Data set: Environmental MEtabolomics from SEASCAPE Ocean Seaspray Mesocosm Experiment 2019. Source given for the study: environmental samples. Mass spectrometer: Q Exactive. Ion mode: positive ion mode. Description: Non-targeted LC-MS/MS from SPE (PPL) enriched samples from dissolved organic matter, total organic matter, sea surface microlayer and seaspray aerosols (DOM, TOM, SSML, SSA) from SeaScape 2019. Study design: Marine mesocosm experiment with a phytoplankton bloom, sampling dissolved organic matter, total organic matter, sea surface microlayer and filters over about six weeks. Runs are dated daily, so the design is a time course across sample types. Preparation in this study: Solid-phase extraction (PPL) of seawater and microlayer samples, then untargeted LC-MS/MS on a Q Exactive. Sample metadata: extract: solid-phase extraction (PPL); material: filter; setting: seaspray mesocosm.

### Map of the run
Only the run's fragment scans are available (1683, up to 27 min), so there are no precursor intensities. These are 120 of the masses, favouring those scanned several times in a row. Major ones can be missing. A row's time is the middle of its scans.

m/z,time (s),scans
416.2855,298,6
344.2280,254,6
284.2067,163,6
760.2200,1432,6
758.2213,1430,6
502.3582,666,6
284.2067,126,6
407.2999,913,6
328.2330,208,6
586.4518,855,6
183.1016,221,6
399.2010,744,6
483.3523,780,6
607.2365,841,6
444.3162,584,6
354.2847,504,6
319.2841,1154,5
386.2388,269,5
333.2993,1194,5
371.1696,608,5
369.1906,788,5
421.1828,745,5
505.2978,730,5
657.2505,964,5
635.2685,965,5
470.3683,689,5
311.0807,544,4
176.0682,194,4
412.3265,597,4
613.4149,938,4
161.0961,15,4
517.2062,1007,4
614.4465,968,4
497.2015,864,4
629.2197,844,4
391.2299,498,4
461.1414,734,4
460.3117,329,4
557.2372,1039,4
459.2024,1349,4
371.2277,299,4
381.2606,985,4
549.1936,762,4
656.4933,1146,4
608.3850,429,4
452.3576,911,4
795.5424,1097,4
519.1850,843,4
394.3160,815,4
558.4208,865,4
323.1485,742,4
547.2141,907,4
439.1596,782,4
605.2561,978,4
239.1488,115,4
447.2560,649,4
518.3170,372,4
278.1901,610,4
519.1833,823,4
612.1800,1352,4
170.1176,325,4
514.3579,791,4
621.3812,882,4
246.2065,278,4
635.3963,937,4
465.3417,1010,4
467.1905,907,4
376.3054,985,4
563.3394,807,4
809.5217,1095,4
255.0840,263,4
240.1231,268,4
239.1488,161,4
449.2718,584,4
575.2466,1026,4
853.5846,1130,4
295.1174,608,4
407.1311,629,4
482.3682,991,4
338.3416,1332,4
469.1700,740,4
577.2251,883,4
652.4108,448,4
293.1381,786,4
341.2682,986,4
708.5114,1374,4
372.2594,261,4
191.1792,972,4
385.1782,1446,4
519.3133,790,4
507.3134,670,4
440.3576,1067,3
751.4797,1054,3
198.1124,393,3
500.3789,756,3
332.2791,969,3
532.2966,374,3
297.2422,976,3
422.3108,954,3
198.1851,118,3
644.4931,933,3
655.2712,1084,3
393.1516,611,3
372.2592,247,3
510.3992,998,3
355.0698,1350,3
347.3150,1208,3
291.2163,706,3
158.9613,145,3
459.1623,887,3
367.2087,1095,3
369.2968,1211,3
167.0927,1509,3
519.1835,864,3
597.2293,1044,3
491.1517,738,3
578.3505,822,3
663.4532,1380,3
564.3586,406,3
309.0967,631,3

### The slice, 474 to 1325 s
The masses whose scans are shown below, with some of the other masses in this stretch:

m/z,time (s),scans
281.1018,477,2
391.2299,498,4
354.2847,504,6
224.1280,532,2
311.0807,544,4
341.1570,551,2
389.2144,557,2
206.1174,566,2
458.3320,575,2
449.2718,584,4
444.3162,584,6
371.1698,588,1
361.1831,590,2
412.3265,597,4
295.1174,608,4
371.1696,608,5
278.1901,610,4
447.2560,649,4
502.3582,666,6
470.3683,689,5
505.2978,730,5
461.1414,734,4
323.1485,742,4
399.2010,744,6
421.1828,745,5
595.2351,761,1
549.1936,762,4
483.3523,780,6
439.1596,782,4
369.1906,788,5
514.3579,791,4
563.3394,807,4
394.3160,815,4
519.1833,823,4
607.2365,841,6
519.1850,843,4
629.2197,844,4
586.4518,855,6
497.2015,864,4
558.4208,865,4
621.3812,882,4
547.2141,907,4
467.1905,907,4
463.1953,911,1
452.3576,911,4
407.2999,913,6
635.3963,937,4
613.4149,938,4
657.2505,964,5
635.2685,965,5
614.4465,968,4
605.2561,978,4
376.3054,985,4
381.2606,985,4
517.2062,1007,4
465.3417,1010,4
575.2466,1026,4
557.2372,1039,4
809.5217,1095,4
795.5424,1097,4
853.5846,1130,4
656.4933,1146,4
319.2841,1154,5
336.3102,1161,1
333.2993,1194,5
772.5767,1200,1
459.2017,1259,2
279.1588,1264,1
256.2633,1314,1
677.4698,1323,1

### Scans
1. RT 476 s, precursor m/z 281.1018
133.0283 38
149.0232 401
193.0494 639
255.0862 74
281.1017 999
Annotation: Ion formula probably C14H17O6+. Estimated probability 0.64.
Annotated peaks: m/z 133.0283 C8H5O2+; m/z 149.0232 C8H5O3+; m/z 193.0494 C10H9O4+; m/z 255.0862 C12H15O6+; m/z 281.1017 C14H17O6+ (precursor)

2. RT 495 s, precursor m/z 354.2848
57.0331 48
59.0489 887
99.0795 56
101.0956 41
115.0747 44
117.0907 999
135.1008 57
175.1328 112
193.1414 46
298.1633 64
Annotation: Likely formula C17H36O6 ([M+NH4]+, ion C17H40NO6+). Estimated probability 0.94.
Possible structures for C17H36O6 [M+NH4]+ (probability): CCOCC(C)OCC(C)OCC(C)OCC(C)OCC(C)O, p=0.46; CCOC(C)COC(C)COC(C)COC(C)COC(C)CO, p=0.29; other, p=0.25
Annotated peaks: m/z 57.0331 C3H5O+; m/z 59.0489 C3H7O+; m/z 99.0795 C6H11O+; m/z 101.0956 C6H13O+; m/z 115.0747 C6H11O2+; m/z 117.0907 C6H13O2+; m/z 135.1008 C6H15O3+; m/z 175.1328 C9H19O3+

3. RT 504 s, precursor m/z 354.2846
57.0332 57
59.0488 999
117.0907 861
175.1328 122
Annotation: Likely formula C17H36O6 ([M+NH4]+, ion C17H40NO6+). Estimated probability 0.96. Class: Organooxygen compounds.
Possible structures for C17H36O6 [M+NH4]+ (probability): CCOCC(C)OCC(C)OCC(C)OCC(C)OCC(C)O, p=0.46; CCOC(C)COC(C)COC(C)COC(C)COC(C)CO, p=0.29; other, p=0.25
Annotated peaks: m/z 57.0332 C3H5O+; m/z 59.0488 C3H7O+; m/z 117.0907 C6H13O2+; m/z 175.1328 C9H19O3+

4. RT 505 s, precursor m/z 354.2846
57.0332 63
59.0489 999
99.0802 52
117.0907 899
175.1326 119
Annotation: Likely formula C17H36O6 ([M+NH4]+, ion C17H40NO6+). Estimated probability 0.95.
Possible structures for C17H36O6 [M+NH4]+ (probability): CCOCC(C)OCC(C)OCC(C)OCC(C)OCC(C)O, p=0.46; CCOC(C)COC(C)COC(C)COC(C)COC(C)CO, p=0.29; other, p=0.25
Annotated peaks: m/z 57.0332 C3H5O+; m/z 59.0489 C3H7O+; m/z 99.0802 C6H11O+; m/z 117.0907 C6H13O2+; m/z 175.1326 C9H19O3+

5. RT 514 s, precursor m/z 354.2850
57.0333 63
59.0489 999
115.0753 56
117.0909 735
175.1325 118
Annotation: Likely formula C17H36O6 ([M+NH4]+, ion C17H40NO6+). Estimated probability 0.95.
Possible structures for C17H36O6 [M+NH4]+ (probability): CCOCC(C)OCC(C)OCC(C)OCC(C)OCC(C)O, p=0.46; CCOC(C)COC(C)COC(C)COC(C)COC(C)CO, p=0.29; other, p=0.25
Annotated peaks: m/z 57.0333 C3H5O+; m/z 59.0489 C3H7O+; m/z 115.0753 C6H11O2+; m/z 117.0909 C6H13O2+; m/z 175.1325 C9H19O3+

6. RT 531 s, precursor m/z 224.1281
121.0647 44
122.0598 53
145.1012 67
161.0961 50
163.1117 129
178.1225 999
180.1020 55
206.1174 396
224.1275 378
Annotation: Composition C12H18NO3+; not identified further. Estimated probability 1.00.
Annotated peaks: m/z 121.0647 C8H9O+; m/z 122.0598 C7H8NO+; m/z 145.1012 C11H13+; m/z 161.0961 C11H13O+; m/z 163.1117 C11H15O+; m/z 178.1225 C11H16NO+; m/z 180.1020 C10H14NO2+; m/z 206.1174 C12H16NO2+; m/z 224.1275 C12H18NO3+ (precursor)

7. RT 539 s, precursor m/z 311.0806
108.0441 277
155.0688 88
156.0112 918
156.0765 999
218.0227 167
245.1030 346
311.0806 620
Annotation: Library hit: Sulfadimethoxine; C12H14N4O4S; [M+H]+; c1(N)ccc(S(=O)(=O)Nc2cc(OC)nc(OC)n2)cc1.
Annotated peaks: m/z 108.0441 C6H6NO+; m/z 156.0112 C6H6NO2S+; m/z 156.0765 C6H10N3O2+; m/z 218.0227 C6H8N3O4S+; m/z 245.1030 C12H13N4O2+; m/z 311.0806 C12H15N4O4S+ (precursor)

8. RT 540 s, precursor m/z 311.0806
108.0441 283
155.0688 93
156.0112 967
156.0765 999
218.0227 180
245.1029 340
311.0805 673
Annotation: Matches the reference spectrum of Sulfadimethoxine. Formula C12H14N4O4S, ion [M+H]+, structure COc1cc(NS(=O)(=O)c2ccc(N)cc2)nc(OC)n1.
Annotated peaks: m/z 108.0441 C6H6NO+; m/z 156.0112 C6H6NO2S+; m/z 156.0765 C6H10N3O2+; m/z 218.0227 C6H8N3O4S+; m/z 245.1029 C12H13N4O2+; m/z 311.0805 C12H15N4O4S+ (precursor)

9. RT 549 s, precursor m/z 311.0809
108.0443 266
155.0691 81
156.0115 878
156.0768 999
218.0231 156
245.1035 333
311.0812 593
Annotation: C12H14N4O4S, seen as [M+H]+. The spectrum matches Sulfadimethoxine, COc1cc(NS(=O)(=O)c2ccc(N)cc2)nc(OC)n1 (MSI level 2).
Annotated peaks: m/z 108.0443 C6H6NO+; m/z 155.0691 C8H11O3+; m/z 156.0115 C6H6NO2S+; m/z 156.0768 C6H10N3O2+; m/z 218.0231 C6H8N3O4S+; m/z 245.1035 C12H13N4O2+; m/z 311.0812 C12H15N4O4S+ (precursor)

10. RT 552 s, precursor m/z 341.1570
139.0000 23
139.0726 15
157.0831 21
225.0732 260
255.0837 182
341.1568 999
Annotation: Likely formula C15H26O7 ([M+Na]+, ion C15H26NaO7+). Estimated probability 1.00.
Possible structures for C15H26O7 [M+Na]+ (probability): CCC(CO)(CO)COC(=O)C=CC(=O)OCC(C)(C)CO (in silico), p=0.11; other, p=0.89
Annotated peaks: m/z 139.0000 C4H4NaO4+; m/z 139.0726 C6H12NaO2+; m/z 157.0831 C6H14NaO3+; m/z 225.0732 C9H14NaO5+; m/z 255.0837 C10H16NaO6+; m/z 341.1568 C15H26NaO7+ (precursor)

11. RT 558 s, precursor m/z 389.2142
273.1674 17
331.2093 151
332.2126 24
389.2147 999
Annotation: Likely formula C17H34O8 ([M+Na]+, ion C17H34NaO8+). Estimated probability 0.99.
Possible structures for C17H34O8 [M+Na]+ (probability): CC(O)COC(C)COC(C)COC(C)COC(C)COCC(=O)O (in silico), p=0.09; CC(CO)OCC(C)OCC(C)OCC(C)OCC(C)OCC(=O)O (in silico), p=0.07; other, p=0.84
Annotated peaks: m/z 273.1674 C12H26NaO5+; m/z 331.2093 C15H32NaO6+; m/z 389.2147 C17H34NaO8+ (precursor)

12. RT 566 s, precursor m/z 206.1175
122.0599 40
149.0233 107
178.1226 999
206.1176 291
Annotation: Composition C12H16NO2+; not identified further. Estimated probability 0.99.
Possible structures for C12H17NO3 [M+H-H2O]+ (probability): 3-carbamoyladamantane-1-carboxylic acid, NC(=O)C12CC3CC(C1)CC(C(=O)O)(C3)C2, p=0.11; other, p=0.89
Annotated peaks: m/z 122.0599 C7H8NO+; m/z 178.1226 C11H16NO+; m/z 206.1176 C12H16NO2+ (precursor)

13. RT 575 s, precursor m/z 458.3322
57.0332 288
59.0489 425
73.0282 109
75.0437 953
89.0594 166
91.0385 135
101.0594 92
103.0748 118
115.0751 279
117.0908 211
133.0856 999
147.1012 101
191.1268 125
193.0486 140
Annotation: Likely formula C21H44O9 ([M+NH4]+, ion C21H48NO9+). Estimated probability 0.93.
Possible structures for C21H44O9 [M+NH4]+ (probability): CC(O)COC(C)COCC(COCC(C)OCC(C)O)OCC(C)OCC(C)O, p=0.19; CC(CO)OCC(C)OCC(C)OCC(C)OCC(C)OCC(C)OCC(O)CO, p=0.11; other, p=0.70
Annotated peaks: m/z 57.0332 C3H5O+; m/z 59.0489 C3H7O+; m/z 73.0282 C3H5O2+; m/z 75.0437 C3H7O2+; m/z 89.0594 C4H9O2+; m/z 91.0385 C3H7O3+; m/z 101.0594 C5H9O2+; m/z 103.0748 C5H11O2+; m/z 115.0751 C6H11O2+; m/z 117.0908 C6H13O2+; m/z 133.0856 C6H13O3+; m/z 147.1012 C7H15O3+; m/z 191.1268 C9H19O4+

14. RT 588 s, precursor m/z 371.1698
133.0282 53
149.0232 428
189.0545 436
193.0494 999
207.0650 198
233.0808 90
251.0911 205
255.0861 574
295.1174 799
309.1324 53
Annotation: Composition C18H27O8+; not identified further. Estimated probability 0.97.
Annotated peaks: m/z 133.0282 C8H5O2+; m/z 149.0232 C8H5O3+; m/z 189.0545 C11H9O3+; m/z 193.0494 C10H9O4+; m/z 207.0650 C11H11O4+; m/z 251.0911 C13H15O5+; m/z 255.0861 C12H15O6+; m/z 295.1174 C15H19O6+; m/z 309.1324 C16H21O6+

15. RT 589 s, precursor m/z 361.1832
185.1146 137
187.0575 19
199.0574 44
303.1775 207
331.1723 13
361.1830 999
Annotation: Likely formula C15H30O8 ([M+Na]+, ion C15H30NaO8+). Estimated probability 0.95.
Annotated peaks: m/z 185.1146 C8H18NaO3+; m/z 187.0575 C6H12NaO5+; m/z 199.0574 C7H12NaO5+; m/z 303.1775 C13H28NaO6+; m/z 331.1723 C14H28NaO7+; m/z 361.1830 C15H30NaO8+ (precursor)

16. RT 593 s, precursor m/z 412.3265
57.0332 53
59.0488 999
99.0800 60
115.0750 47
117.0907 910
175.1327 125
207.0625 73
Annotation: Likely formula C20H42O7 ([M+NH4]+, ion C20H46NO7+). Estimated probability 0.98.
Possible structures for C20H42O7 [M+NH4]+ (probability): CCOC(C)COC(C)COC(C)COC(C)COC(C)COC(C)CO, p=0.24; CCOCC(C)OCC(C)OCC(C)OCC(C)OCC(C)OCC(C)O, p=0.20; other, p=0.56
Annotated peaks: m/z 57.0332 C3H5O+; m/z 59.0488 C3H7O+; m/z 99.0800 C6H11O+; m/z 115.0750 C6H11O2+; m/z 117.0907 C6H13O2+; m/z 175.1327 C9H19O3+

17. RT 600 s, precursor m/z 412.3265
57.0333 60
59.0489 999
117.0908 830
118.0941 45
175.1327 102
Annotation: Likely formula C20H42O7 ([M+NH4]+, ion C20H46NO7+). Estimated probability 0.99. Class: Organooxygen compounds.
Possible structures for C20H42O7 [M+NH4]+ (probability): CCOC(C)COC(C)COC(C)COC(C)COC(C)COC(C)CO, p=0.24; CCOCC(C)OCC(C)OCC(C)OCC(C)OCC(C)OCC(C)O, p=0.20; other, p=0.56
Annotated peaks: m/z 57.0333 C3H5O+; m/z 59.0489 C3H7O+; m/z 117.0908 C6H13O2+; m/z 175.1327 C9H19O3+

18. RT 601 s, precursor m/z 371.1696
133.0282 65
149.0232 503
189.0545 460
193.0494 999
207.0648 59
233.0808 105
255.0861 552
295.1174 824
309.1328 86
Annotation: Likely formula C18H26O8 ([M+H]+, ion C18H27O8+). Estimated probability 0.97.
Annotated peaks: m/z 133.0282 C8H5O2+; m/z 149.0232 C8H5O3+; m/z 189.0545 C11H9O3+; m/z 193.0494 C10H9O4+; m/z 207.0648 C11H11O4+; m/z 255.0861 C12H15O6+; m/z 295.1174 C15H19O6+; m/z 309.1328 C16H21O6+

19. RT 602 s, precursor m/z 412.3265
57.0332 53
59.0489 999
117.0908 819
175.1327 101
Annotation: Likely formula C20H42O7 ([M+NH4]+, ion C20H46NO7+). Estimated probability 0.99.
Possible structures for C20H42O7 [M+NH4]+ (probability): CCOC(C)COC(C)COC(C)COC(C)COC(C)COC(C)CO, p=0.24; CCOCC(C)OCC(C)OCC(C)OCC(C)OCC(C)OCC(C)O, p=0.20; other, p=0.56
Annotated peaks: m/z 57.0332 C3H5O+; m/z 59.0489 C3H7O+; m/z 117.0908 C6H13O2+; m/z 175.1327 C9H19O3+

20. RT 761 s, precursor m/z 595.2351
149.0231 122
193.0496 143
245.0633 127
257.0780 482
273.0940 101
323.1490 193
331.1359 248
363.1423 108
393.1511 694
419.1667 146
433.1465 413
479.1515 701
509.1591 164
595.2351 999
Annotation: Likely formula C27H40O13 ([M+Na]+, ion C27H40NaO13+). This scan alone may not settle the call. Estimated probability 0.82.
Annotated peaks: m/z 149.0231 C8H5O3+; m/z 193.0496 C10H9O4+; m/z 245.0633 C8H14NaO7+; m/z 257.0780 C13H14NaO4+; m/z 273.0940 C10H18NaO7+; m/z 323.1490 C17H23O6+; m/z 331.1359 C13H24NaO8+; m/z 363.1423 C19H23O7+; m/z 393.1511 C18H26NaO8+; m/z 419.1667 C20H28NaO8+; m/z 433.1465 C20H26NaO9+; m/z 479.1515 C21H28NaO11+; m/z 595.2351 C27H40NaO13+ (precursor)

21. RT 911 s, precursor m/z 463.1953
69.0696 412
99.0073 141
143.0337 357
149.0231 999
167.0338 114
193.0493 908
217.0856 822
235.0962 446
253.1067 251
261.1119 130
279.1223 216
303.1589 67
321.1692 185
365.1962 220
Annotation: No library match. Tentative formulas, best first: C24H31O9+ 0.81. If right, neutral C24H30O9, [M+H]+. Under C24H31O9+: peaks explained: 365.1962 C20H29O6+, 321.1692 C18H25O5+, 303.1589 C18H23O4+, 279.1223 C15H19O5+, 261.1119 C15H17O4+, 253.1067 C13H17O5+, 235.0962 C13H15O4+, 217.0856 C13H13O3+, 193.0493 C10H9O4+, 167.0338 C8H7O4+, 149.0231 C8H5O3+, 143.0337 C6H7O4+, 99.0073 C4H3O3+, 69.0696 C5H9+.

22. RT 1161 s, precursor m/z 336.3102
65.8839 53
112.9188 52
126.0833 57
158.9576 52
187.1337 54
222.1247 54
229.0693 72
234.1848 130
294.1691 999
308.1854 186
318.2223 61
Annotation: Ion formula probably C18H42NO4+. This ion alone may not settle the call.

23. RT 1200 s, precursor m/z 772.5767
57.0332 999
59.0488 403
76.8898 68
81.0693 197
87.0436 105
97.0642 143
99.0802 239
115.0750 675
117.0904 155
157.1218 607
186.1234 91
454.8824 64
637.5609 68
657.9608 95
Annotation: Likely formula C39H78O13 ([M+NH4]+, ion C39H82NO13+). Estimated probability 0.80.
Possible structures for C39H78O13 [M+NH4]+ (probability): C=CCOCC(C)OCC(C)OCC(C)OCC(C)OCC(C)OCC(C)OCC(C)OCC(C)OCC(C)OCC(C)OCC(C)OCC(C)O (in silico), p=0.13; C=CCOC(C)COC(C)COC(C)COC(C)COC(C)COC(C)COC(C)COC(C)COC(C)COC(C)COC(C)COC(C)CO (in silico), p=0.06; other, p=0.81
Annotated peaks: m/z 57.0332 C3H5O+; m/z 59.0488 C3H7O+; m/z 81.0693 C6H9+; m/z 87.0436 C4H7O2+; m/z 97.0642 C6H9O+; m/z 99.0802 C6H11O+; m/z 115.0750 C6H11O2+; m/z 117.0904 C6H13O2+; m/z 157.1218 C9H17O2+

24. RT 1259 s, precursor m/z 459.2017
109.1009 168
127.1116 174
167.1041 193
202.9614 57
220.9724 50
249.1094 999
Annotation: Likely formula C20H36O8S ([M+Na]+, ion C20H36NaO8S+). Estimated probability 0.74.
Annotated peaks: m/z 109.1009 C8H13+; m/z 127.1116 C8H15O+; m/z 167.1041 C8H16NaO2+; m/z 202.9614 C4H4NaO6S+; m/z 220.9724 C4H6NaO7S+; m/z 249.1094 C12H18NaO4+

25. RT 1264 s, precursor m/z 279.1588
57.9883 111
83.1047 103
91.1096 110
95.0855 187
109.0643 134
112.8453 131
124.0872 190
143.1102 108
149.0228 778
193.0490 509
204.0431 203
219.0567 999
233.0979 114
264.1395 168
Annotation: Ion formula probably C16H23O4+.

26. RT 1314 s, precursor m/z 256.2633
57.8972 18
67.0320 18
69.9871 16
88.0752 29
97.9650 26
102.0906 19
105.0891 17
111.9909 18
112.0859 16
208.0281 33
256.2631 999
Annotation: Likely formula C16H33NO ([M+H]+, ion C16H34NO+).

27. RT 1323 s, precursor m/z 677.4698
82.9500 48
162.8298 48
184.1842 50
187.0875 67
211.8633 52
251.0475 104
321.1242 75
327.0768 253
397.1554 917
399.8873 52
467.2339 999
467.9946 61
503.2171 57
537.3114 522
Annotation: Ion formula probably C43H66O4P+. Estimated probability 0.67.
Possible structures for C43H65O4P [M+H]+ (probability): CCC(C)(C)c1ccc(OP(=O)(Oc2ccc(C(C)(C)CC)cc2C(C)(C)CC)Oc2ccc(C(C)(C)CC)cc2C(C)(C)CC)cc1 (in silico), p=0.17; other, p=0.83
Annotated peaks: m/z 321.1242 C17H22O4P+; m/z 327.0768 C18H16O4P+; m/z 397.1554 C23H26O4P+; m/z 467.2339 C28H36O4P+; m/z 537.3114 C33H46O4P+

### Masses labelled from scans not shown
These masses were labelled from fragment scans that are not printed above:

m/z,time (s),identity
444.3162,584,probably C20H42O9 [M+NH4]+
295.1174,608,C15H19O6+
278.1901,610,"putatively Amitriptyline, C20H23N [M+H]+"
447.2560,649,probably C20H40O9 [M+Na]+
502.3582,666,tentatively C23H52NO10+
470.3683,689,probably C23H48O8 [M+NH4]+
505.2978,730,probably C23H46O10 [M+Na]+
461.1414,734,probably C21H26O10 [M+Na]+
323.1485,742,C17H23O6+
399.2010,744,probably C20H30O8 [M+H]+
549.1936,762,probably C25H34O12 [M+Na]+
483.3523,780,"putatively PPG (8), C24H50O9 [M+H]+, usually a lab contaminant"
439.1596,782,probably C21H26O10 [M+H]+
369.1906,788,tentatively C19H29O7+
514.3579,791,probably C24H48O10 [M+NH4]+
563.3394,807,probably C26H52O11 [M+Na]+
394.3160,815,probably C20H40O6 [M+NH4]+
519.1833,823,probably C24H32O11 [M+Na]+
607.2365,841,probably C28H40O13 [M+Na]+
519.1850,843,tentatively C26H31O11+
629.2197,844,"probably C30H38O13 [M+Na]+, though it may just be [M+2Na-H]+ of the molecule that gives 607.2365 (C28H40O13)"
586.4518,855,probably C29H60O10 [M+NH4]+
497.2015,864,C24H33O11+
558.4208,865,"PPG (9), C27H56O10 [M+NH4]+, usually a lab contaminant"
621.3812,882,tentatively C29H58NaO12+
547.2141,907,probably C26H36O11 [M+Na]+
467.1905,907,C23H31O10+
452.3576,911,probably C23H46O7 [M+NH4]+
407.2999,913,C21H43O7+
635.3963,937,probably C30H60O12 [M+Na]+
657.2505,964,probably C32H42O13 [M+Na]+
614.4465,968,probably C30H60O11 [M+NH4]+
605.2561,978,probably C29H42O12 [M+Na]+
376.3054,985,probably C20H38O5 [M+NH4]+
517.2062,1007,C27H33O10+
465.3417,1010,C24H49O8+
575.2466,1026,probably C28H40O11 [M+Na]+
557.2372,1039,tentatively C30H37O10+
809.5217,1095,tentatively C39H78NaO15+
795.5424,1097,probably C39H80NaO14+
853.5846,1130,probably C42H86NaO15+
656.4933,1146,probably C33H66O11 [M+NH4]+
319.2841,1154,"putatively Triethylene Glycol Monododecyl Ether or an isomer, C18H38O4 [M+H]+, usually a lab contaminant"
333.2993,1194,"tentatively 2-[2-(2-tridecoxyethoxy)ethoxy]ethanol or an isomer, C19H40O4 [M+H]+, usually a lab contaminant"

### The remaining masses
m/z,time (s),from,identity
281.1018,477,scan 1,tentatively C14H17O6+
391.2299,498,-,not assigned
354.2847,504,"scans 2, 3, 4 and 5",probably C17H36O6 [M+NH4]+
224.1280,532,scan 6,C12H18NO3+
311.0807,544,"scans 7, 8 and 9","putatively Sulfadimethoxine, C12H14N4O4S [M+H]+, often an added standard"
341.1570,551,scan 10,probably C15H26O7 [M+Na]+
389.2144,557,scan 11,probably C17H34O8 [M+Na]+
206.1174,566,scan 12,C12H16NO2+
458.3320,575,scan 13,probably C21H44O9 [M+NH4]+
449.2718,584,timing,probably [M+Na]+ of the molecule that gives 444.3162 (C20H42O9)
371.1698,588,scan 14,C18H27O8+
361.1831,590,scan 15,probably C15H30O8 [M+Na]+
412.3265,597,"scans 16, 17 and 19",probably C20H42O7 [M+NH4]+
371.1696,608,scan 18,probably C18H26O8 [M+H]+
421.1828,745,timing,probably [M+Na]+ of the molecule that gives 399.2010 (C20H30O8)
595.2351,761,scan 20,probably C27H40O13 [M+Na]+
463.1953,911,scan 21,not assigned
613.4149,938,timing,probably [M+H]+ of the molecule that gives 635.3963 (C30H60O12)
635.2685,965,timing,probably [M+H]+ of the molecule that gives 657.2505 (C32H42O13)
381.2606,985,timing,probably [M+Na]+ of the molecule that gives 376.3054 (C20H38O5)
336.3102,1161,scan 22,tentatively C18H42NO4+
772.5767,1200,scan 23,probably C39H78O13 [M+NH4]+
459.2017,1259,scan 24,probably C20H36O8S [M+Na]+
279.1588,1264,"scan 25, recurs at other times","tentatively C16H23O4+ (perhaps background, or a peak's tail)"
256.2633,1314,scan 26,probably C16H33NO [M+H]+
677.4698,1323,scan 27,tentatively C43H66O4P+

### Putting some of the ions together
- At 584 s, 2 masses probably come from one molecule, C20H42O9: 444.3162 [M+NH4]+ and 449.2718 [M+Na]+.
- At 744 s, 2 masses probably come from one molecule, C20H30O8: 399.2010 [M+H]+ and 421.1828 [M+Na]+.
- At 937 s, 2 masses probably come from one molecule, C30H60O12: 635.3963 [M+Na]+ and 613.4149 [M+H]+.
- At 964 s, 2 masses probably come from one molecule, C32H42O13: 657.2505 [M+Na]+ and 635.2685 [M+H]+.
- At 985 s, 2 masses probably come from one molecule, C20H38O5: 376.3054 [M+NH4]+ and 381.2606 [M+Na]+.